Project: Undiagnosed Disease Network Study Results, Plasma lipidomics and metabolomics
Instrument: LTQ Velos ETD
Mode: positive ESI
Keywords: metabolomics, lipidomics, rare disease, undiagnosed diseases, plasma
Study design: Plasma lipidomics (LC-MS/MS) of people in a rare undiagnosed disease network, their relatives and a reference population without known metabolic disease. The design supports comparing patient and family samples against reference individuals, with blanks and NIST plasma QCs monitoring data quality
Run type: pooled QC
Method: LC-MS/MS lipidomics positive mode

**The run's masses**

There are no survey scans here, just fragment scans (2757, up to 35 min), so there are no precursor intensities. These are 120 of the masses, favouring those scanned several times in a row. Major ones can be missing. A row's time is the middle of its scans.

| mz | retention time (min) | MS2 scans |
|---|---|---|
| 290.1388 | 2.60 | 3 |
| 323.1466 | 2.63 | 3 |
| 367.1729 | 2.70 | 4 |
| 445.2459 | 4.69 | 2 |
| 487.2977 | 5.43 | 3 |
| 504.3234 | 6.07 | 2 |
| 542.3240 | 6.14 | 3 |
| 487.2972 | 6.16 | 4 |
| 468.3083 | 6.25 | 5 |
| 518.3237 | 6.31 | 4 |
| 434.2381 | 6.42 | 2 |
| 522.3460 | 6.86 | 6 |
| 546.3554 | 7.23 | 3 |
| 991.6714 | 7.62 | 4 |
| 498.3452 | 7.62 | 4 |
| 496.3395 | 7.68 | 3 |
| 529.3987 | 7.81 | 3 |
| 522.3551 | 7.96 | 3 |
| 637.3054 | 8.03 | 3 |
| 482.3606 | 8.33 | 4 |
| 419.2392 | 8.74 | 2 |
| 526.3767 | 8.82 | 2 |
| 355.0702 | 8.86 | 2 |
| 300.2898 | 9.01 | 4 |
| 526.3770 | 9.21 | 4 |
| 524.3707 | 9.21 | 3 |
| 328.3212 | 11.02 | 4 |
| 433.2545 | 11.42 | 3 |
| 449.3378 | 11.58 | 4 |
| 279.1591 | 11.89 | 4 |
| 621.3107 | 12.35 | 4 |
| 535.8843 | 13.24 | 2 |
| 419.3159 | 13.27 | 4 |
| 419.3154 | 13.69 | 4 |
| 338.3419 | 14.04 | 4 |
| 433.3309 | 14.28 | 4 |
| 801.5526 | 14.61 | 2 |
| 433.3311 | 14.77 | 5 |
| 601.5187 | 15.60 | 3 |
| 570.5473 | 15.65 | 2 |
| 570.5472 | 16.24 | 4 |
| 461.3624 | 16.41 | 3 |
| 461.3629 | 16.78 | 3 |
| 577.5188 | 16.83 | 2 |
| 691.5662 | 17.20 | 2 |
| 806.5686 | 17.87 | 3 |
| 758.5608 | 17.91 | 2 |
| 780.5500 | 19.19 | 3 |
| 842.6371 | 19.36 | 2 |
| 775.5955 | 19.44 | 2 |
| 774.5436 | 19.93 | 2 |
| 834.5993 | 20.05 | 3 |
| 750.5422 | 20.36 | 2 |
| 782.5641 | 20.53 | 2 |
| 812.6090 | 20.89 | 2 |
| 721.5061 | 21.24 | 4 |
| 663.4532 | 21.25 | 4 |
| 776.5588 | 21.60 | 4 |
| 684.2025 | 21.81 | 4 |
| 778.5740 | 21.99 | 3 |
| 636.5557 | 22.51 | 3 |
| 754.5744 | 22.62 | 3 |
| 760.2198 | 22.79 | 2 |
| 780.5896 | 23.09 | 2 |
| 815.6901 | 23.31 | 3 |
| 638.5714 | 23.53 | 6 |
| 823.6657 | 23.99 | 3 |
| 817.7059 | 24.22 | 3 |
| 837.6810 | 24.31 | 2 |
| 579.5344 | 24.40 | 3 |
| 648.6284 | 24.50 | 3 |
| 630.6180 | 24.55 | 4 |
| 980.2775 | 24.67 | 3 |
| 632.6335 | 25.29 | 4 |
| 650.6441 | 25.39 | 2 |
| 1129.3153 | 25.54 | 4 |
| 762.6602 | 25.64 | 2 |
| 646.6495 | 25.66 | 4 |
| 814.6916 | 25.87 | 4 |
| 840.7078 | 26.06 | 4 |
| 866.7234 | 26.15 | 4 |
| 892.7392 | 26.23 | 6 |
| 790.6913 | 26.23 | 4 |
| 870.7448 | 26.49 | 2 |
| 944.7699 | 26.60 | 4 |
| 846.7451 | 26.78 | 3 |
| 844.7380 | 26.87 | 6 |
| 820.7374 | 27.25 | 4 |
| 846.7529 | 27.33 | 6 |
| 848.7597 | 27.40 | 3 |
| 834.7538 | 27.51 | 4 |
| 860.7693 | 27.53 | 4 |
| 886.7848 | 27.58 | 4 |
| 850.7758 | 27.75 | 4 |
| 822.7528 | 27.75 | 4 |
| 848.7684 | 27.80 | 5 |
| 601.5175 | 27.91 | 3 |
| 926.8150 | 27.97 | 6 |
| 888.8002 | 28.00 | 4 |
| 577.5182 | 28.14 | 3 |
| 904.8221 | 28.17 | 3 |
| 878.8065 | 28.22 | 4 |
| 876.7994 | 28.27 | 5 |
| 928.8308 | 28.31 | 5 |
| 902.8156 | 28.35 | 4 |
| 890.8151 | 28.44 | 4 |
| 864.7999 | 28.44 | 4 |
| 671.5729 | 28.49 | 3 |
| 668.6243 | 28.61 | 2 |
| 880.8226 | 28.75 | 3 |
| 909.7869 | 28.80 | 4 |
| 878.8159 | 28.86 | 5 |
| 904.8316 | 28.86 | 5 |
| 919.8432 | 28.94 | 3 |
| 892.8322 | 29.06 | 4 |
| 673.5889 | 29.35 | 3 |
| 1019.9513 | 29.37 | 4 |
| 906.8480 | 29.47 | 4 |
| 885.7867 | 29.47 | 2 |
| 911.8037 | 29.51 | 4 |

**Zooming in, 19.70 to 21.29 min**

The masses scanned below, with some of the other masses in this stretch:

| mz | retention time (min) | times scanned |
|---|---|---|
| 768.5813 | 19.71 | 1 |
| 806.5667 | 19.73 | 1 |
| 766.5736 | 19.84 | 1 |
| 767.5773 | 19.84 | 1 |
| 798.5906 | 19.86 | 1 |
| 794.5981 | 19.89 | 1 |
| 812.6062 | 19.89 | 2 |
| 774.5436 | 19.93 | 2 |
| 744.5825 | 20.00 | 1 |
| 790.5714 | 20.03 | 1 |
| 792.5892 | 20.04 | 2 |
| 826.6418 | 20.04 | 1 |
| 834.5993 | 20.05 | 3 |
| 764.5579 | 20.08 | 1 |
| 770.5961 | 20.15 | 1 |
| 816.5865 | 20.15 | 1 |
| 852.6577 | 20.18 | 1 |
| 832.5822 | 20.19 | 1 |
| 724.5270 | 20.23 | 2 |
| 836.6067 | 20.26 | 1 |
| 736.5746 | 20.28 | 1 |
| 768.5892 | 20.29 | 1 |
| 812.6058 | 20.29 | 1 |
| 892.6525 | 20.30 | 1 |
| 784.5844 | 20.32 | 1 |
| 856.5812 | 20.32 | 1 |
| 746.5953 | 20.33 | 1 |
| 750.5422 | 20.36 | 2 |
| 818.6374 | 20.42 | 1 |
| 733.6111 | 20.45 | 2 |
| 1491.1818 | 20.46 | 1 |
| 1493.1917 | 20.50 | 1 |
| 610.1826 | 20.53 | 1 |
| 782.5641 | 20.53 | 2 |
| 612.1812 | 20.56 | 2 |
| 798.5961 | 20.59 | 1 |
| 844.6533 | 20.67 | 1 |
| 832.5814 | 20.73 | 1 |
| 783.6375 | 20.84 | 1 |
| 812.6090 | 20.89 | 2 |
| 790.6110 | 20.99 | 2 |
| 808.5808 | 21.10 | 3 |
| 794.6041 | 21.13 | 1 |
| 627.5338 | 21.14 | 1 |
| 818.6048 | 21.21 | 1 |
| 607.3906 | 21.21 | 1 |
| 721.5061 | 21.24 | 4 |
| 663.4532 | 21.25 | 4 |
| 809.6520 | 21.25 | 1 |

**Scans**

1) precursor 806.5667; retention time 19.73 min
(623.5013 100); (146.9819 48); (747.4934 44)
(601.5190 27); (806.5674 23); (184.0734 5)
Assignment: Precursor loses C3H9N to 747.4934. Likely the lipid PC 36:3 (C44H82NO8P, [M+Na]+).

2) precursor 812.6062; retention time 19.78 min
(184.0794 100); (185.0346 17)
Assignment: Tentative composition C46H85NO8P+. What was isolated is the M+2 isotope of that ion.

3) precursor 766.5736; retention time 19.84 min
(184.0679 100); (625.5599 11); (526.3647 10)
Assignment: The ion is C44H81NO7P+. Some main peaks are unassigned, so the spectrum may be mixed.

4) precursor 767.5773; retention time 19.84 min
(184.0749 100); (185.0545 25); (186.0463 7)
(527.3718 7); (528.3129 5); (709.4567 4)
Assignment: Tentative composition C44H81NO7P+. What was isolated is the M+1 isotope of that ion.

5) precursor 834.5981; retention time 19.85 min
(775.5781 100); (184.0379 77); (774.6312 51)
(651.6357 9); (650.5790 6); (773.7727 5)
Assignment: Tentative composition C48H85NO8P+. A better scan would help confirm this.

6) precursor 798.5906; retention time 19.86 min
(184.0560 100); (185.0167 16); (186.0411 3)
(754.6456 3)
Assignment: Tentative composition C45H83NO8P+. What was isolated is the M+2 isotope of that ion.

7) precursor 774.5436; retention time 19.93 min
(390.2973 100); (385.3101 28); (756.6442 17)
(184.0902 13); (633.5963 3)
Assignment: Tentative composition C45H77NO7P+. A better scan would help confirm this.

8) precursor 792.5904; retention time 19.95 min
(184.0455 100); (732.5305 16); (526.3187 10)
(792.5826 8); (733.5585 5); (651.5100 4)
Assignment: Tentative composition C46H83NO7P+. A better scan would help confirm this.

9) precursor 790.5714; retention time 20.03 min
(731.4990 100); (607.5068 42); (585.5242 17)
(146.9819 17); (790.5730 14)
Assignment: Precursor loses C3H9N to 731.4990. Fragments: 731.4990 C41H73NaO7P+, 585.5242 C39H69O3+, 146.9819 C2H5NaO4P+. Likely formula C44H82NO7P ([M+Na]+, ion C44H82NNaO7P+). Likely class: Glycerophospholipids.

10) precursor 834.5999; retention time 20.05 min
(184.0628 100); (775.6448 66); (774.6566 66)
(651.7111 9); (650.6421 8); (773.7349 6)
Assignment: The ion is C48H85NO8P+. A better scan would help confirm this. Some main peaks are unassigned, so the spectrum may be mixed.

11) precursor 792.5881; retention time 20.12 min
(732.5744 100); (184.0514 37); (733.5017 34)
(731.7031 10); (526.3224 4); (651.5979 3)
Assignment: Tentative composition C46H83NO7P+. A better scan would help confirm this.

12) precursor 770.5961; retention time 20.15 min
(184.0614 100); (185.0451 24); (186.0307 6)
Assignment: A weak lead: PC O-36:4, C44H82NO7P, [M+H]+. What was isolated is the M+2 isotope of that ion.

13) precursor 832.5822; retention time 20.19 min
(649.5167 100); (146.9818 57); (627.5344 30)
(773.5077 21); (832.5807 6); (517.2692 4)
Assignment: Precursor loses C3H9N to 773.5077. A weak lead: PC 38:4, C46H84NO8P, [M+Na]+.

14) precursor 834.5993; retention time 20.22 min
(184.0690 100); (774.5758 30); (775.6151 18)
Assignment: Tentative composition C48H85NO8P+.

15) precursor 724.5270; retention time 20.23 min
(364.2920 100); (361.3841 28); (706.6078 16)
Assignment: Tentative composition C41H75NO7P+. A better scan would help confirm this.

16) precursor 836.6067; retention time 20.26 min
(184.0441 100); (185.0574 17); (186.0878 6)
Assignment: Tentative composition C48H85NO8P+. What was isolated is the M+2 isotope of that ion.

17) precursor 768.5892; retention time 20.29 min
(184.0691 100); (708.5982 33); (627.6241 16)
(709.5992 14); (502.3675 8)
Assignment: Tentative composition C44H83NO7P+.

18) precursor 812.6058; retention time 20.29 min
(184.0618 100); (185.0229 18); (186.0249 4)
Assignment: Tentative composition C46H85NO8P+. What was isolated is the M+2 isotope of that ion.

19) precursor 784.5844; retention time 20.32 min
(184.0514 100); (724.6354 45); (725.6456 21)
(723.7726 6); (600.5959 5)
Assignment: Likely the lipid PC 36:3 (C44H82NO8P, [M+H]+).

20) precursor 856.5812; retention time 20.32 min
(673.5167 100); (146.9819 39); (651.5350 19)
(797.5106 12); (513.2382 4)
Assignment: Precursor loses C3H9N to 797.5106. A weak lead: PC 40:6, C48H84NO8P, [M+Na]+.

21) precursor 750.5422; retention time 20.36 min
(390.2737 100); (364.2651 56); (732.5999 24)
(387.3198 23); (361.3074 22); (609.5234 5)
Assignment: The ion is C43H77NO7P+. A better scan would help confirm this.

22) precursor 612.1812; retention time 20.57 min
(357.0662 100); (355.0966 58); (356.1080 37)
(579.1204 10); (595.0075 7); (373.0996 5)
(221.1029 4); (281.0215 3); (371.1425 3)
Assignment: Reads as siloxane background ion. A better scan would help confirm this.

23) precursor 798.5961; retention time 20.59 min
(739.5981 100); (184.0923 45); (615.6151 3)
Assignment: Tentative composition C45H85NO8P+. Likely class: Glycerophospholipids. A better scan would help confirm this.

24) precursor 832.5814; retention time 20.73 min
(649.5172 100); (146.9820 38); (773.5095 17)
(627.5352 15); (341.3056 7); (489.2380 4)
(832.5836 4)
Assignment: Precursor loses C3H9N to 773.5095. A weak lead: PC 38:4, C46H84NO8P, [M+Na]+.

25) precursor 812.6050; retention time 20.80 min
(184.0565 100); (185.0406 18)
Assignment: Tentative composition C46H85NO8P+. What was isolated is the M+2 isotope of that ion.

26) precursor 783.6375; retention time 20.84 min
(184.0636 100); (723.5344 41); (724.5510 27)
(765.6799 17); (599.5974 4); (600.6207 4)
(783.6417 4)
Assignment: Likely the lipid SM 40:3;O2 (C45H87N2O6P, [M+H]+). A better scan would help confirm this.

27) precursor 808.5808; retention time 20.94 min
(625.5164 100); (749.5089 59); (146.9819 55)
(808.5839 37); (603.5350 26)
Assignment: Precursor loses C3H9N to 749.5089. Assigned ions: 749.5089 C41H75NaO8P+, 603.5350 C39H71O4+, 146.9819 C2H5NaO4P+. Tentative composition C44H84NNaO8P+. Likely class: Glycerophospholipids.

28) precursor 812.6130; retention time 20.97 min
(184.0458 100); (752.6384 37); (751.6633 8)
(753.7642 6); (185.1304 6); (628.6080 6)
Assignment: Tentative composition C44H88NNaO8P+. A better scan would help confirm this.

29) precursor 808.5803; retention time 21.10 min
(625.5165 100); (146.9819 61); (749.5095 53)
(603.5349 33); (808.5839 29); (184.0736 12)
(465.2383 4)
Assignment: Precursor loses C3H9N to 749.5095. Tentative composition C44H84NNaO8P+. Likely class: Glycerophospholipids.

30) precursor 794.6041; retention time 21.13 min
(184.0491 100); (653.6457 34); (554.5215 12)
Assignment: A weak lead: PC 38:3, C46H86NO8P, [M+H-H2O]+.

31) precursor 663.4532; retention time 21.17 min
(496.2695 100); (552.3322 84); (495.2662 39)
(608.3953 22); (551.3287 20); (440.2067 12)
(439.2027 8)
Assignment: Likely Tris(2,4-di-tert-butylphenyl)phosphate, CC(C)(C)c1ccc(OP(=O)(Oc2ccc(C(C)(C)C)cc2C(C)(C)C)Oc2ccc(C(C)(C)C)cc2C(C)(C)C)c(C(C)(C)C)c1 (C42H63O4P, [M+H]+).

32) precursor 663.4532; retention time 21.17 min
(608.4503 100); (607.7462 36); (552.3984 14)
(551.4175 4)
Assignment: The ion is C42H64O4P+. A better scan would help confirm this. Some main peaks are unassigned, so the spectrum may be mixed.

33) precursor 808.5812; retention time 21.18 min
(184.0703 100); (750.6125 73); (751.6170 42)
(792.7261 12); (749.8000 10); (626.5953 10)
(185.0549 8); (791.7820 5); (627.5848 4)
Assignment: Tentative composition C44H84NNaO8P+. Some main peaks are unassigned, so the spectrum may be mixed.

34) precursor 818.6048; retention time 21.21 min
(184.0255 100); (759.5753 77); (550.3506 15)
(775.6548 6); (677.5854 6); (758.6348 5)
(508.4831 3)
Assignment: Tentative composition C48H85NO7P+. A better scan would help confirm this.

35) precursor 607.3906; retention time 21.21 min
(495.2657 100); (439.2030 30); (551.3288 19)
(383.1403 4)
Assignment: Precursor loses C4H8 to 551.3288. Peaks explained: 551.3288 C34H48O4P+, 495.2657 C30H40O4P+, 439.2030 C26H32O4P+, 383.1403 C22H24O4P+. Likely formula C38H55O4P ([M+H]+, ion C38H56O4P+). Likely class: Organic phosphoric acids and derivatives.
Structure candidates for C38H55O4P [M+H]+, most likely first:
- CC(C)(C)c1ccc(OP(=O)(Oc2ccc(C(C)(C)C)cc2C(C)(C)C)Oc2ccc(C(C)(C)C)cc2C(C)(C)C)cc1 (in silico) 16%
- (2-tert-butylphenyl) bis(2,4-ditert-butylphenyl) phosphate, CC(C)(C)c1ccc(OP(=O)(Oc2ccccc2C(C)(C)C)Oc2ccc(C(C)(C)C)cc2C(C)(C)C)c(C(C)(C)C)c1 4%
- something else 80%

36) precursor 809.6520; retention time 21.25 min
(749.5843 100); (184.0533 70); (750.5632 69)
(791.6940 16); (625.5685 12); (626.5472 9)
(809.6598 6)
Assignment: Tentative composition C47H90N2O6P+. A better scan would help confirm this.

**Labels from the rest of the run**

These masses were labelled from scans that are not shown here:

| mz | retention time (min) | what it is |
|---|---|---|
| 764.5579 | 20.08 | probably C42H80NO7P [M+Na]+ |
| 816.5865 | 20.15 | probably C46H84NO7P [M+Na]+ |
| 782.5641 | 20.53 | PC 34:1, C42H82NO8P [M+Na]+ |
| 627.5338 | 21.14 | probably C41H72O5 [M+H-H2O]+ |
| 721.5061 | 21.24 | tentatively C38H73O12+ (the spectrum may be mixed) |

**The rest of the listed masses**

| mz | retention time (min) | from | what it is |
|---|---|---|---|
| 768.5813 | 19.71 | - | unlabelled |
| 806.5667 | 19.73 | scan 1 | likely PC 36:3, C44H82NO8P [M+Na]+ |
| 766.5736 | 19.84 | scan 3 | probably C44H81NO7P+ (the spectrum may be mixed) |
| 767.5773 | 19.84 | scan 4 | perhaps an isotope peak of C44H81NO7P+ |
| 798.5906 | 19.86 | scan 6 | perhaps an isotope peak of C45H83NO8P+ |
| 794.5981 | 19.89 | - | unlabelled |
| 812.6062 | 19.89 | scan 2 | perhaps an isotope peak of C46H85NO8P+ |
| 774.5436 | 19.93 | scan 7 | tentatively C45H77NO7P+ |
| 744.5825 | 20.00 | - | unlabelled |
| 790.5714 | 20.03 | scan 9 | probably C44H82NO7P [M+Na]+ |
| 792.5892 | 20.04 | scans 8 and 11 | tentatively C46H83NO7P+ |
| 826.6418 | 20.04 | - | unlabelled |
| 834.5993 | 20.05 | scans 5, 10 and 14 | tentatively C48H85NO8P+ |
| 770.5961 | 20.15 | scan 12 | perhaps an isotope peak of C44H83NO7P+ |
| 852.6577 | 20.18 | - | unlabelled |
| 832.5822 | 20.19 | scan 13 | tentatively PC 38:4, C46H84NO8P [M+Na]+ |
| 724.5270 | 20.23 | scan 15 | tentatively C41H75NO7P+ |
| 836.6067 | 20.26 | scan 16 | perhaps an isotope peak of C48H85NO8P+ |
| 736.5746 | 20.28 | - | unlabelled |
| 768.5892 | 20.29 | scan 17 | tentatively C44H83NO7P+ |
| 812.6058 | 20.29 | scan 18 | perhaps an isotope peak of C46H85NO8P+ |
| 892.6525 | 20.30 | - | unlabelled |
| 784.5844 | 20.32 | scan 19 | likely PC 36:3, C44H82NO8P [M+H]+ |
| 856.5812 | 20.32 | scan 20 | tentatively PC 40:6, C48H84NO8P [M+Na]+ |
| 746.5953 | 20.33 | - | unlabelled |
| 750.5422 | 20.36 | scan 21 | probably C43H77NO7P+ |
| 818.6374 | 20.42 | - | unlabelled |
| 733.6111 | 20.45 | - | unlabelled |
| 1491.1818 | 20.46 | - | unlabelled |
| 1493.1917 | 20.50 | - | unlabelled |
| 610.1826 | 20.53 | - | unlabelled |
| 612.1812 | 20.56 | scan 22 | probably a siloxane background ion |
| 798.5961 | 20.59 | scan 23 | tentatively C45H85NO8P+ |
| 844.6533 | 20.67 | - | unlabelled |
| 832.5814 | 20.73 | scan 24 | tentatively PC 38:4, C46H84NO8P [M+Na]+ |
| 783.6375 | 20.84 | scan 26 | likely SM 40:3;O2, C45H87N2O6P [M+H]+ |
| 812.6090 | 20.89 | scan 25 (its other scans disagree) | perhaps an isotope peak of C46H85NO8P+ |
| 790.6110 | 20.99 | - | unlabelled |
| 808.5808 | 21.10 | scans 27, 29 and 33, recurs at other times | tentatively C44H84NNaO8P+ (perhaps background, or a peak's tail) |
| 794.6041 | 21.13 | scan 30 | tentatively PC 38:3, C46H86NO8P [M+H-H2O]+ |
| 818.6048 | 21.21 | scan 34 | tentatively C48H85NO7P+ |
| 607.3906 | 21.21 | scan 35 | probably C38H55O4P [M+H]+ |
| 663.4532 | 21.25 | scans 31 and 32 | likely Tris(2,4-di-tert-butylphenyl)phosphate, C42H63O4P [M+H]+, usually a lab contaminant |
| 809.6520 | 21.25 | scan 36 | tentatively C47H90N2O6P+ |